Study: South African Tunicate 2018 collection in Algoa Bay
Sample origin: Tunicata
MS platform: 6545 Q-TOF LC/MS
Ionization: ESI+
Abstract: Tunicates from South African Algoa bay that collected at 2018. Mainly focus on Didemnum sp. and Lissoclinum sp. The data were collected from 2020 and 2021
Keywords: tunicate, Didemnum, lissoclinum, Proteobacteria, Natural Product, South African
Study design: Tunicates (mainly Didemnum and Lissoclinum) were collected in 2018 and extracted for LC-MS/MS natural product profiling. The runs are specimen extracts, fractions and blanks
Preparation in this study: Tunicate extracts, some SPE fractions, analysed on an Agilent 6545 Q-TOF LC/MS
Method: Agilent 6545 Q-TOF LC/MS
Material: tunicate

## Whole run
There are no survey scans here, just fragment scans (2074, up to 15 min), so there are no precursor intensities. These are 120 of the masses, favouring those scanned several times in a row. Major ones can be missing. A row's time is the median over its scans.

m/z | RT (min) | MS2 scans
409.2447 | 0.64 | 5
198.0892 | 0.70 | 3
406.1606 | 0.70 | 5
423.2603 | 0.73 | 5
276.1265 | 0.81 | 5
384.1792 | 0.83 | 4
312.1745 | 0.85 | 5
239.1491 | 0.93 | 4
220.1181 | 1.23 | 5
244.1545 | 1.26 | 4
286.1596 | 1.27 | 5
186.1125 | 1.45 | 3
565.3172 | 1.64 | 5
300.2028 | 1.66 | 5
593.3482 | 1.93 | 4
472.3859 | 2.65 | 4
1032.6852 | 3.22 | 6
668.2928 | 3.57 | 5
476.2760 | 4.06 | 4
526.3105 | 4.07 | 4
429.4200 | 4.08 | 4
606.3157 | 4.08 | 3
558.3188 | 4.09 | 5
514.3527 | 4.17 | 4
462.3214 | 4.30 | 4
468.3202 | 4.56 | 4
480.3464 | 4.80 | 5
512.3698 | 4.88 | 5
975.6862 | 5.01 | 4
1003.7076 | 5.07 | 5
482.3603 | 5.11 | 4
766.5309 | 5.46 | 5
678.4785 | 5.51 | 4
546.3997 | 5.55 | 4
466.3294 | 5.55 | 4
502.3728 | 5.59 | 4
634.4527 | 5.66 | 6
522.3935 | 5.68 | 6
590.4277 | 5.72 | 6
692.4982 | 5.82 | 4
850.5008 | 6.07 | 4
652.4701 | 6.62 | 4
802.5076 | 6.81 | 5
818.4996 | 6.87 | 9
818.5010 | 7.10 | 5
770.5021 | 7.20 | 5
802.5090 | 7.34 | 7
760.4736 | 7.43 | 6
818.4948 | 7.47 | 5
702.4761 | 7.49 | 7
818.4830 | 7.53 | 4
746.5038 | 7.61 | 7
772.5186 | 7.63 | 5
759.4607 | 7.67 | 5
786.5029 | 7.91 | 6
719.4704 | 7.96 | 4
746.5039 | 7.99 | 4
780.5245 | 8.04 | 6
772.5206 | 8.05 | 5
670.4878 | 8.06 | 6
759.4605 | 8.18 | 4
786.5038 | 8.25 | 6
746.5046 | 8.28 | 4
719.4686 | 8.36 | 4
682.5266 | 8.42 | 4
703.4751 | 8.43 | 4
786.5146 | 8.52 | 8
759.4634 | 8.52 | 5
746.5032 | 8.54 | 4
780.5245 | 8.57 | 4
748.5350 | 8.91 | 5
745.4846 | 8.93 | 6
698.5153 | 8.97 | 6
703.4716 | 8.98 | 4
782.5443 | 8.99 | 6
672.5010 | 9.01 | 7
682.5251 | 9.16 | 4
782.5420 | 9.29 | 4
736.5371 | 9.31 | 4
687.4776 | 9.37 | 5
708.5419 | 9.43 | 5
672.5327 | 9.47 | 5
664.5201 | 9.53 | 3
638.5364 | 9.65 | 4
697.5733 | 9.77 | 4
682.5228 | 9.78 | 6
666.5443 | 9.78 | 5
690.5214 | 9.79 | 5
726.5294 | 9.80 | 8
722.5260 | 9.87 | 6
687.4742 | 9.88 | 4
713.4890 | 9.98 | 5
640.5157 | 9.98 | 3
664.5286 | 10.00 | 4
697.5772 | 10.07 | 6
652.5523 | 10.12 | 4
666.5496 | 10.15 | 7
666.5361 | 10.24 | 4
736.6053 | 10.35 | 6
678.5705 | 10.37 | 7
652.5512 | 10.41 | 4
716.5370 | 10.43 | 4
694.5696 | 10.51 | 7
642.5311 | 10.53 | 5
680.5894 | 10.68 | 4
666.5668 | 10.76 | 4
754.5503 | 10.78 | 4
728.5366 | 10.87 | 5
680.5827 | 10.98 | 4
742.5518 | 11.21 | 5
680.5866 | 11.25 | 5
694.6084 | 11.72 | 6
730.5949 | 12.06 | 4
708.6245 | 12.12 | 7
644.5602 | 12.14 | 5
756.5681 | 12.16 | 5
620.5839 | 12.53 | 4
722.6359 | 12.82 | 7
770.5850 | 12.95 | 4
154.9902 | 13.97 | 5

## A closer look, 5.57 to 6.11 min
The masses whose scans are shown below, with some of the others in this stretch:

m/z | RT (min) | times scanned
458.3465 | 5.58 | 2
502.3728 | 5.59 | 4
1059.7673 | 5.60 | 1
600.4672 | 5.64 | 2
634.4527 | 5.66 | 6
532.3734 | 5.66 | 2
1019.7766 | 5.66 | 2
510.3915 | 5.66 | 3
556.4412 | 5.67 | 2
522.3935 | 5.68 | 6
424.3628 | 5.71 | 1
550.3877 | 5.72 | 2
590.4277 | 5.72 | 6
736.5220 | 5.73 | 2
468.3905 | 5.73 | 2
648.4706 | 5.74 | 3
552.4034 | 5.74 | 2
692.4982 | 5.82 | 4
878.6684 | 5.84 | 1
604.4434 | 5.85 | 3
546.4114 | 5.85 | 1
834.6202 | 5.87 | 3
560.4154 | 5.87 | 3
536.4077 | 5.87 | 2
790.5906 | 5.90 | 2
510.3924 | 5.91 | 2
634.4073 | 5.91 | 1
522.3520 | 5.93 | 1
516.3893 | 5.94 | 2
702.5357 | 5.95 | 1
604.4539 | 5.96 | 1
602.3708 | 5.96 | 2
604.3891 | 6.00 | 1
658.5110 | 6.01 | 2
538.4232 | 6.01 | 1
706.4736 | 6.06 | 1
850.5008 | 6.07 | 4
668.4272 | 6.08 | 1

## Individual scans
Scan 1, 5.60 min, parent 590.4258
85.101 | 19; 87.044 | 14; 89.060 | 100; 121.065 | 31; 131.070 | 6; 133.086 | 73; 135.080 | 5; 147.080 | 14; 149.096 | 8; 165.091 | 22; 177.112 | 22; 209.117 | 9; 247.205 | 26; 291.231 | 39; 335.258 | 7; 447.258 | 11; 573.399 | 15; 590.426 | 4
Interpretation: Tentatively CCCCCCCCCc1ccc(OCCOCCOCCOCCOCCOCCOCCOCCO)cc1 or a related isomer (C31H56O9, [M+NH4]+). Class: Phenol ethers.
Peak formulas, by exact mass: m/z 590.426 precursor; m/z 573.399 C31H57O9+ (loss of NH3); m/z 447.258 C22H39O9+; m/z 291.231 C19H31O2+; m/z 247.205 C17H27O+; m/z 209.117 C12H17O3+; m/z 165.091 C10H13O2+; m/z 149.096 C10H13O+; m/z 147.080 C10H11O+; m/z 135.080 C9H11O+; m/z 131.070 C6H11O3+; m/z 121.065 C8H9O+; m/z 87.044 C4H7O2+; m/z 85.101 C6H13+
Structure candidates for C31H56O9 [M+NH4]+, most likely first: CCCCCCCCCc1ccc(OCCOCCOCCOCCOCCOCCOCCOCCO)cc1 (30%); CCCCCCC(C)(C)c1ccc(OCCOCCOCCOCCOCCOCCOCCOCCO)cc1 (20%); other (50%)

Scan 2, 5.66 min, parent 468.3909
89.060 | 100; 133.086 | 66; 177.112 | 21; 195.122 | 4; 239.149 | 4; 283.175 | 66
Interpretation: C24H54NO7+; most likely C24H50O7 as [M+NH4]+. No structure assigned. Class: Organooxygen compounds.
Peak formulas, by exact mass: m/z 283.175 C12H27O7+; m/z 239.149 C10H23O6+; m/z 195.122 C8H19O5+
Structure candidates for C24H50O7 [M+NH4]+, most likely first: Hexaethylene glycol monododecyl ether, CCCCCCCCCCCCOCCOCCOCCOCCOCCOCCO (14%); CCCCCCCCCCC(C)OCCOCCOCCOCCOCCOCCO (in silico) (10%); CC(C)CC(C)CC(CC(C)C)OCCOCCOCCOCCOCCOCCO (5%); other (71%)

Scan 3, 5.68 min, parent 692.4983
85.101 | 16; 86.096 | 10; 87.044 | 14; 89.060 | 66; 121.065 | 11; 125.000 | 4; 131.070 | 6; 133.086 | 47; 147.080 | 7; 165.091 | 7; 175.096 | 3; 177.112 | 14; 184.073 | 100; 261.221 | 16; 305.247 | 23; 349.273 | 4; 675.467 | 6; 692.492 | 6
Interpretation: Low-mass fragments fit 89.060 C4H9O2+, 87.044 C4H7O2+, 86.096 C5H12N+, 85.101 C6H13+. Possible markers: 89.060 (polyethylene glycol unit).

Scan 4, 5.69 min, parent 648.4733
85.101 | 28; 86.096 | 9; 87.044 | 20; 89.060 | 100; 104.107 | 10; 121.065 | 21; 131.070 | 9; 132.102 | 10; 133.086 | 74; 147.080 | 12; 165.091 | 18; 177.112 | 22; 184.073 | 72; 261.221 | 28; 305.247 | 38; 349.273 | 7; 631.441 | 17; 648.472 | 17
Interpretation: Low-mass fragments fit 104.107 C5H14NO+, 89.060 C4H9O2+, 87.044 C4H7O2+, 86.096 C5H12N+, 85.101 C6H13+. Possible markers: 89.060 (polyethylene glycol unit).

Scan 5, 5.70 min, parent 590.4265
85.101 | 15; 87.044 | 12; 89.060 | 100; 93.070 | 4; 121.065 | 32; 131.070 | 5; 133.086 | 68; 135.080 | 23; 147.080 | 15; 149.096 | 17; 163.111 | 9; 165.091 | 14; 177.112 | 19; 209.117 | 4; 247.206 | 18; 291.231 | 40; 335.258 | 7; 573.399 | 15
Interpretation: Tentatively CCCCCCCCCc1ccc(OCCOCCOCCOCCOCCOCCOCCOCCO)cc1 or a related isomer (C31H56O9, [M+NH4]+). Class: Phenol ethers.
Peak formulas, by exact mass: m/z 573.399 C31H57O9+ (loss of NH3); m/z 291.231 C19H31O2+; m/z 247.206 C17H27O+; m/z 165.091 C10H13O2+; m/z 163.111 C11H15O+; m/z 149.096 C10H13O+; m/z 147.080 C10H11O+; m/z 135.080 C9H11O+; m/z 131.070 C6H11O3+; m/z 121.065 C8H9O+; m/z 87.044 C4H7O2+; m/z 85.101 C6H13+
Structure candidates for C31H56O9 [M+NH4]+, most likely first: CCCCCCCCCc1ccc(OCCOCCOCCOCCOCCOCCOCCOCCO)cc1 (30%); CCCCCCC(C)(C)c1ccc(OCCOCCOCCOCCOCCOCCOCCOCCO)cc1 (20%); other (50%)

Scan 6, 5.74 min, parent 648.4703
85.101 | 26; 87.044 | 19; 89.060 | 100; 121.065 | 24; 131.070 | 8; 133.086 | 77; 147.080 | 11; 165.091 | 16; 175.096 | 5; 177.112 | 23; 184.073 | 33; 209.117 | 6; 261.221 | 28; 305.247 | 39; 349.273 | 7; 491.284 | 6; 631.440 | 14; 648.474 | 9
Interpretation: Level 3: related to the [M+NH4]+ ion of Nonoxynol-9, CCCCCCCCCc1ccc(OCCOCCOCCOCCOCCOCCOCCOCCOCCO)cc1, with +CH2 (+14.0157 Da). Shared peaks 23, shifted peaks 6. Likely C34H62O10, observed as [M+NH4]+. Probably one more CH2 (methylated form or homolog); the site is not known. Treat the relationship as a lead only.
Peak formulas, by exact mass: m/z 648.474 precursor; m/z 631.440 C34H63O10+ (loss of NH3); m/z 491.284 C24H43O10+; m/z 349.273 C22H37O3+; m/z 305.247 C20H33O2+; m/z 261.221 C18H29O+; m/z 209.117 C12H17O3+; m/z 175.096 C8H15O4+; m/z 165.091 C10H13O2+; m/z 147.080 C10H11O+; m/z 131.070 C6H11O3+; m/z 121.065 C8H9O+; m/z 87.044 C4H7O2+; m/z 85.101 C6H13+

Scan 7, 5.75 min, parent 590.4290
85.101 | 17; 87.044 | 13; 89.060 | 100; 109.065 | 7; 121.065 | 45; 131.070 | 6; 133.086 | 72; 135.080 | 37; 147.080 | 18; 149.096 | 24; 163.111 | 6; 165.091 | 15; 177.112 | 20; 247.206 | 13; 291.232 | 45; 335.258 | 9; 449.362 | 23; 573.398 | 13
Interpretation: Tentatively CCCCCCCCCc1ccc(OCCOCCOCCOCCOCCOCCOCCOCCO)cc1 or a related isomer (C31H56O9, [M+NH4]+). Class: Phenol ethers.
Peak formulas, by exact mass: m/z 573.398 C31H57O9+ (loss of NH3); m/z 449.362 C28H49O4+; m/z 291.232 C19H31O2+; m/z 247.206 C17H27O+; m/z 165.091 C10H13O2+; m/z 163.111 C11H15O+; m/z 149.096 C10H13O+; m/z 147.080 C10H11O+; m/z 135.080 C9H11O+; m/z 131.070 C6H11O3+; m/z 121.065 C8H9O+; m/z 109.065 C7H9O+; m/z 87.044 C4H7O2+; m/z 85.101 C6H13+
Structure candidates for C31H56O9 [M+NH4]+, most likely first: CCCCCCCCCc1ccc(OCCOCCOCCOCCOCCOCCOCCOCCO)cc1 (30%); CCCCCCC(C)(C)c1ccc(OCCOCCOCCOCCOCCOCCOCCOCCO)cc1 (20%); other (50%)

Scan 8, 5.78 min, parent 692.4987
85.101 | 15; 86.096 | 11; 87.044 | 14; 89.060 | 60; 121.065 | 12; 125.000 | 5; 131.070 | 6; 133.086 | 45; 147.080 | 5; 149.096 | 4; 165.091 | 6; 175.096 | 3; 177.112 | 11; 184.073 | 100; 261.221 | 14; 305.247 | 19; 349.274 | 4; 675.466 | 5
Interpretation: Low-mass fragments fit 89.060 C4H9O2+, 87.044 C4H7O2+, 86.096 C5H12N+, 85.101 C6H13+. Possible markers: 89.060 (polyethylene glycol unit).

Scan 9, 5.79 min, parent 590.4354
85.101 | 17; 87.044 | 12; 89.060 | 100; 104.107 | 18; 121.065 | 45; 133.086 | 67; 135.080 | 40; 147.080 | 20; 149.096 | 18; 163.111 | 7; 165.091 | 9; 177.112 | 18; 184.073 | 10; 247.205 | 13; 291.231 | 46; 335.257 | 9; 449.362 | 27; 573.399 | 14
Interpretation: Low-mass fragments fit 104.107 C5H14NO+, 89.060 C4H9O2+, 87.044 C4H7O2+, 85.101 C6H13+. Possible markers: 104.107 (choline), 89.060 (polyethylene glycol unit). Tentative formulas, best first: C30H60N3O8+, score 0.08.

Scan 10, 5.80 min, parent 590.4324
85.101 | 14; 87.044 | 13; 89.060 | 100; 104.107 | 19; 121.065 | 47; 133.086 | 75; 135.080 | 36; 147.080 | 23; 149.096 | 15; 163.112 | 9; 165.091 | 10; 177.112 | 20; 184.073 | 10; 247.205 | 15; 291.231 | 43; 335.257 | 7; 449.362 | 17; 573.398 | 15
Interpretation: Low-mass fragments fit 104.107 C5H14NO+, 89.060 C4H9O2+, 87.044 C4H7O2+, 85.101 C6H13+. Possible markers: 104.107 (choline), 89.060 (polyethylene glycol unit).

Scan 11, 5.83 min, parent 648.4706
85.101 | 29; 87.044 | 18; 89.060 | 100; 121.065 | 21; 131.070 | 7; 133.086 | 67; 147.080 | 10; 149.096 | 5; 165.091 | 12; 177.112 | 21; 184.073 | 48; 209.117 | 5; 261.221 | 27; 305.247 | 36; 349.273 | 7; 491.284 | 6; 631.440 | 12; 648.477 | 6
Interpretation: Low-mass fragments fit 89.060 C4H9O2+, 87.044 C4H7O2+, 85.101 C6H13+. Possible markers: 89.060 (polyethylene glycol unit).

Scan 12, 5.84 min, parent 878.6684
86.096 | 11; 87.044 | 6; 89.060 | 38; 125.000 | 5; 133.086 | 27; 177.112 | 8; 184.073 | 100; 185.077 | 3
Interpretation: Ion formula probably C51H93NO8P+.
Peak formulas, by exact mass: m/z 125.000 C2H6O4P+; m/z 87.044 C4H7O2+; m/z 86.096 C5H12N+

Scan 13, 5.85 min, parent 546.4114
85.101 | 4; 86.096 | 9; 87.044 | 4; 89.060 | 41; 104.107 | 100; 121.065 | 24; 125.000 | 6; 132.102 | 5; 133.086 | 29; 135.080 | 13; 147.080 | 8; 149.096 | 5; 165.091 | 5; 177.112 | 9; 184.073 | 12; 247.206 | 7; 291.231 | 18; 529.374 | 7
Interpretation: Low-mass fragments fit 104.107 C5H14NO+, 89.060 C4H9O2+, 86.096 C5H12N+. Possible markers: 104.107 (choline), 89.060 (polyethylene glycol unit).

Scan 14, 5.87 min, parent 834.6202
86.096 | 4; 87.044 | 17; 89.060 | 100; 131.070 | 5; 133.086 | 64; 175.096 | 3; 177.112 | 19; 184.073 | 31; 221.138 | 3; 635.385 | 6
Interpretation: Low-mass fragments fit 89.060 C4H9O2+, 87.044 C4H7O2+. Possible markers: 89.060 (polyethylene glycol unit).

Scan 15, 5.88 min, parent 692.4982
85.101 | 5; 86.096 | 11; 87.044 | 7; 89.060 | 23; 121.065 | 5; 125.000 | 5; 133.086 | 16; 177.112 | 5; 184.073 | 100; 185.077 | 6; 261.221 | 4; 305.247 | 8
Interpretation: Low-mass fragments fit 89.060 C4H9O2+, 87.044 C4H7O2+, 86.096 C5H12N+. Possible markers: 89.060 (polyethylene glycol unit).

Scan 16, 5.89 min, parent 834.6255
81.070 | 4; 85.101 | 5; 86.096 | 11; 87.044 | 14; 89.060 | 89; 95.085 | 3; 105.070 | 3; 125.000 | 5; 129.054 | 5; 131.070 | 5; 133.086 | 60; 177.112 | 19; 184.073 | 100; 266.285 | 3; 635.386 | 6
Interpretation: Low-mass fragments fit 89.060 C4H9O2+, 87.044 C4H7O2+, 86.096 C5H12N+. Possible markers: 89.060 (polyethylene glycol unit).

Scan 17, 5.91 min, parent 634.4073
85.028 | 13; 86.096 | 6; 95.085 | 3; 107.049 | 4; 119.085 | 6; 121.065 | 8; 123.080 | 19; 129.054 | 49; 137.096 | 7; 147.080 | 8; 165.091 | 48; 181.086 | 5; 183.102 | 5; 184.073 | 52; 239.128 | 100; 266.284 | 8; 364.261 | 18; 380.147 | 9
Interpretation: Low-mass fragments fit 119.085 C9H11+, 86.096 C5H12N+, 85.028 C4H5O2+. Tentative formulas, best first: C32H61NO9P+, score 0.26.

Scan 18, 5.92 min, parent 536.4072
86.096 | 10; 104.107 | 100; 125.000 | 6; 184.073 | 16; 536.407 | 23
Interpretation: Likely the lipid LPC O-20:1 (C28H58NO6P, [M+H]+).
Peak formulas, by exact mass: m/z 536.407 precursor; m/z 125.000 C2H6O4P+; m/z 104.107 C5H14NO+; m/z 86.096 C5H12N+

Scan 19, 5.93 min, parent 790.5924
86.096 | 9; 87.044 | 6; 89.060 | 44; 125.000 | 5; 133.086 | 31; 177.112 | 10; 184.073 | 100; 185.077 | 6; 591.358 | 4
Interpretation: Low-mass fragments fit 89.060 C4H9O2+, 87.044 C4H7O2+, 86.096 C5H12N+. Possible markers: 89.060 (polyethylene glycol unit).

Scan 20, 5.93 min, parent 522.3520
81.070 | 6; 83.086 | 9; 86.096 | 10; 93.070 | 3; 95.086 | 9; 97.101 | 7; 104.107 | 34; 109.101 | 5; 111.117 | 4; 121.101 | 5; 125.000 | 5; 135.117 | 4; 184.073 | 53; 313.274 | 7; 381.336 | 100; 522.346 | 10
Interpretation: Ion formula C26H53NO7P+; adduct and structure open. Class: Glycerophospholipids.
Peak formulas, by exact mass: m/z 381.336 C24H45O3+; m/z 313.274 C19H37O3+; m/z 125.000 C2H6O4P+; m/z 121.101 C9H13+; m/z 109.101 C8H13+; m/z 104.107 C5H14NO+; m/z 97.101 C7H13+; m/z 95.086 C7H11+; m/z 86.096 C5H12N+; m/z 83.086 C6H11+; m/z 81.070 C6H9+

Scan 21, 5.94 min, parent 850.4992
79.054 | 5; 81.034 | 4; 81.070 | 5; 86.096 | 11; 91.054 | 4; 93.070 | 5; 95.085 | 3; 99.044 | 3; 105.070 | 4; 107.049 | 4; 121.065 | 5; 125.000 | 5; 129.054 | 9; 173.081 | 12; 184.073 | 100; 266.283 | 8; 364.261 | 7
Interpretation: Low-mass fragments fit 121.065 C8H9O+, 86.096 C5H12N+, 81.070 C6H9+.

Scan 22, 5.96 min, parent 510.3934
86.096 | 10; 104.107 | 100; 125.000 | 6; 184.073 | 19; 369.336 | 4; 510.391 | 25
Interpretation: C26H57NO6P+; most likely C26H56NO6P as [M+H]+. No structure assigned. Class: Glycerophospholipids.
Peak formulas, by exact mass: m/z 510.391 precursor; m/z 369.336 C23H45O3+; m/z 125.000 C2H6O4P+; m/z 104.107 C5H14NO+; m/z 86.096 C5H12N+

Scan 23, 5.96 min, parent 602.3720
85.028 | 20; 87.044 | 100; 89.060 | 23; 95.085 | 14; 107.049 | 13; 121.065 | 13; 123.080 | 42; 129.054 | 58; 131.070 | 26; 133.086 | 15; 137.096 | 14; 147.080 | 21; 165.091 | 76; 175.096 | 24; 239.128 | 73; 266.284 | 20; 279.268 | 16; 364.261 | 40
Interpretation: Ion formula probably C27H56NO13+. This spectrum alone may not be enough to confirm it.
Peak formulas, by exact mass: m/z 279.268 C19H35O+; m/z 266.284 C18H36N+; m/z 239.128 C13H19O4+; m/z 175.096 C8H15O4+; m/z 165.091 C10H13O2+; m/z 147.080 C10H11O+; m/z 137.096 C9H13O+; m/z 133.086 C6H13O3+; m/z 131.070 C6H11O3+; m/z 129.054 C6H9O3+; m/z 123.080 C8H11O+; m/z 121.065 C8H9O+; m/z 107.049 C7H7O+; m/z 95.085 C7H11+; m/z 89.060 C4H9O2+; m/z 87.044 C4H7O2+; m/z 85.028 C4H5O2+

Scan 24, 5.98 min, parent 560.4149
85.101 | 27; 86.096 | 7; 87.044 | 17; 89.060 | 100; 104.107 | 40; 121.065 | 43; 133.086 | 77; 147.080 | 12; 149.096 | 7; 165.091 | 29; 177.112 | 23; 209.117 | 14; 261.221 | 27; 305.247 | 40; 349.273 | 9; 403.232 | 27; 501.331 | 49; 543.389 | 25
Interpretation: Ion formula C30H58NO8+; adduct and structure open.
Peak formulas, by exact mass: m/z 543.389 C30H55O8+ (loss of NH3); m/z 403.232 C20H35O8+; m/z 305.247 C20H33O2+; m/z 261.221 C18H29O+; m/z 209.117 C12H17O3+; m/z 165.091 C10H13O2+; m/z 149.096 C10H13O+; m/z 147.080 C10H11O+; m/z 121.065 C8H9O+; m/z 87.044 C4H7O2+; m/z 85.101 C6H13+

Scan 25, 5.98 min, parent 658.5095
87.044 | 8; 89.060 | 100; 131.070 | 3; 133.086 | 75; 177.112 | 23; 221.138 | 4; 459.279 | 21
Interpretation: C33H72NO11+; most likely C33H68O11 as [M+NH4]+. No structure assigned. Class: Organooxygen compounds.
Peak formulas, by exact mass: m/z 459.279 C20H43O11+; m/z 221.138 C10H21O5+; m/z 177.112 C8H17O4+; m/z 133.086 C6H13O3+; m/z 89.060 C4H9O2+; m/z 87.044 C4H7O2+
Structure candidates for C33H68O11 [M+NH4]+, most likely first: C13-Alcohol-10-ethoxylate, CCCCCCCCCCCCCOCCOCCOCCOCCOCCOCCOCCOCCOCCOCCO (23%); CCCCCCCCCCCC(C)OCCOCCOCCOCCOCCOCCOCCOCCOCCOCCO (20%); CC(C)CCCCCCCCCCOCCOCCOCCOCCOCCOCCOCCOCCOCCOCCO (5%); other (52%)

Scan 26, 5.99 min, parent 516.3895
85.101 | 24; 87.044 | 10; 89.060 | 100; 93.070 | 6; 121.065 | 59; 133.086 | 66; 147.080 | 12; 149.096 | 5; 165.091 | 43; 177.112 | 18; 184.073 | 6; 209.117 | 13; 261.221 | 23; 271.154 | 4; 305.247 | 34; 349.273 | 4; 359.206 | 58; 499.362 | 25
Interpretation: Tentatively CCCCCCCCCCc1ccc(OCCOCCOCCOCCOCCOCCO)cc1 or a related isomer (C28H50O7, [M+NH4]+). Class: Benzene and substituted derivatives.
Peak formulas, by exact mass: m/z 499.362 C28H51O7+ (loss of NH3); m/z 359.206 C18H31O7+; m/z 271.154 C14H23O5+; m/z 261.221 C18H29O+; m/z 209.117 C12H17O3+; m/z 165.091 C10H13O2+; m/z 149.096 C10H13O+; m/z 147.080 C10H11O+; m/z 121.065 C8H9O+; m/z 93.070 C7H9+; m/z 87.044 C4H7O2+; m/z 85.101 C6H13+
Structure candidates for C28H50O7 [M+NH4]+, most likely first: CCCCCCCCCCc1ccc(OCCOCCOCCOCCOCCOCCO)cc1 (30%); CCCCCCCC(C)(C)c1ccc(OCCOCCOCCOCCOCCOCCO)cc1 (in silico) (3%); other (67%)

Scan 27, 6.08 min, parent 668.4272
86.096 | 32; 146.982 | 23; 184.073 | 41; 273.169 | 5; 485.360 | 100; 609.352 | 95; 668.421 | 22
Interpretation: C34H64NNaO8P+; most likely C34H64NO8P as [M+Na]+. No structure assigned. Class: Glycerophospholipids.
Peak formulas, by exact mass: m/z 668.421 precursor; m/z 609.352 C31H55NaO8P+ (loss of C3H9N); m/z 273.169 C14H25O5+; m/z 146.982 C2H5NaO4P+; m/z 86.096 C5H12N+

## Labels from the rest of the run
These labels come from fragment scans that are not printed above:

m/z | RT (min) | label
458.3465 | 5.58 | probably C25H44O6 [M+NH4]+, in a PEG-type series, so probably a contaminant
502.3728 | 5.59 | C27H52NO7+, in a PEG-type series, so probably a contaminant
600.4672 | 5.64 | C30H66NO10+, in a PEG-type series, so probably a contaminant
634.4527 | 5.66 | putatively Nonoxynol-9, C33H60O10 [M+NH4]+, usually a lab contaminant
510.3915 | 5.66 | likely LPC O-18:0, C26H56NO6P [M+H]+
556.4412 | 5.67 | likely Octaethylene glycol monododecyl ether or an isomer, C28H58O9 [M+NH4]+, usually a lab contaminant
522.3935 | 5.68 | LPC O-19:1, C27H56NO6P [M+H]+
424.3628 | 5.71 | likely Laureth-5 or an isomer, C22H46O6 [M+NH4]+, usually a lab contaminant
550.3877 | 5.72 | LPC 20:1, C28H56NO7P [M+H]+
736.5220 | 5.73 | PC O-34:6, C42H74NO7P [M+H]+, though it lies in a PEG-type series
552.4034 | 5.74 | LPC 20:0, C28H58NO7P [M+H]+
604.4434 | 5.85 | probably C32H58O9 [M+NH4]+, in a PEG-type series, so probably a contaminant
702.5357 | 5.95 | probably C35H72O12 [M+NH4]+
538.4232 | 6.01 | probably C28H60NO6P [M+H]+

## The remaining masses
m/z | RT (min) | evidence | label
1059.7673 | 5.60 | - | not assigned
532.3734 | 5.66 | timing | probably [M+Na]+ of the molecule that gives 510.3915 (likely LPC O-18:0)
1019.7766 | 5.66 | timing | probably [2M+H]+ of the molecule that gives 510.3915 (likely LPC O-18:0)
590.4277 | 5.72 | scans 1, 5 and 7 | tentatively CCCCCCCCCc1ccc(OCCOCCOCCOCCOCCOCCOCCOCCO)cc1 or an isomer, C31H56O9 [M+NH4]+, usually a lab contaminant
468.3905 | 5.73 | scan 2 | probably C24H50O7 [M+NH4]+, in a PEG-type series, so probably a contaminant
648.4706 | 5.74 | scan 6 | probably C34H62O10 [M+NH4]+, in a PEG-type series, so probably a contaminant
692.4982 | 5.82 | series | probably a PEG-type polymer or detergent, in a series 44.026 Da apart in neutral mass
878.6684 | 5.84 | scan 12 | tentatively C51H93NO8P+
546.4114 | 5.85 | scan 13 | not assigned
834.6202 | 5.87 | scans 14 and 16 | not assigned
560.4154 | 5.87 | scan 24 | C30H58NO8+, in a PEG-type series, so probably a contaminant
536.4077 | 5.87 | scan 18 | likely LPC O-20:1, C28H58NO6P [M+H]+
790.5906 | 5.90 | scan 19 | not assigned
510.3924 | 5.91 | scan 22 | probably C26H56NO6P [M+H]+
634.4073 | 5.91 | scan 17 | not assigned
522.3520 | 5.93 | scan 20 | C26H53NO7P+
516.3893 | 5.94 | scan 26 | tentatively CCCCCCCCCCc1ccc(OCCOCCOCCOCCOCCOCCO)cc1 or an isomer, C28H50O7 [M+NH4]+, usually a lab contaminant
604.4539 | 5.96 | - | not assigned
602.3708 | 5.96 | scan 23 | tentatively C27H56NO13+
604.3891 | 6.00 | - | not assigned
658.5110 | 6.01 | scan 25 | probably C33H68O11 [M+NH4]+
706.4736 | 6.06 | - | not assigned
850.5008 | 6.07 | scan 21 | not assigned
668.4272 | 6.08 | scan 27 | probably C34H64NO8P [M+Na]+

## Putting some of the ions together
- At 5.66 min, 3 masses probably come from one molecule, likely LPC O-18:0 (C26H56NO6P): 510.3915 [M+H]+, 532.3734 [M+Na]+ and 1019.7766 [2M+H]+.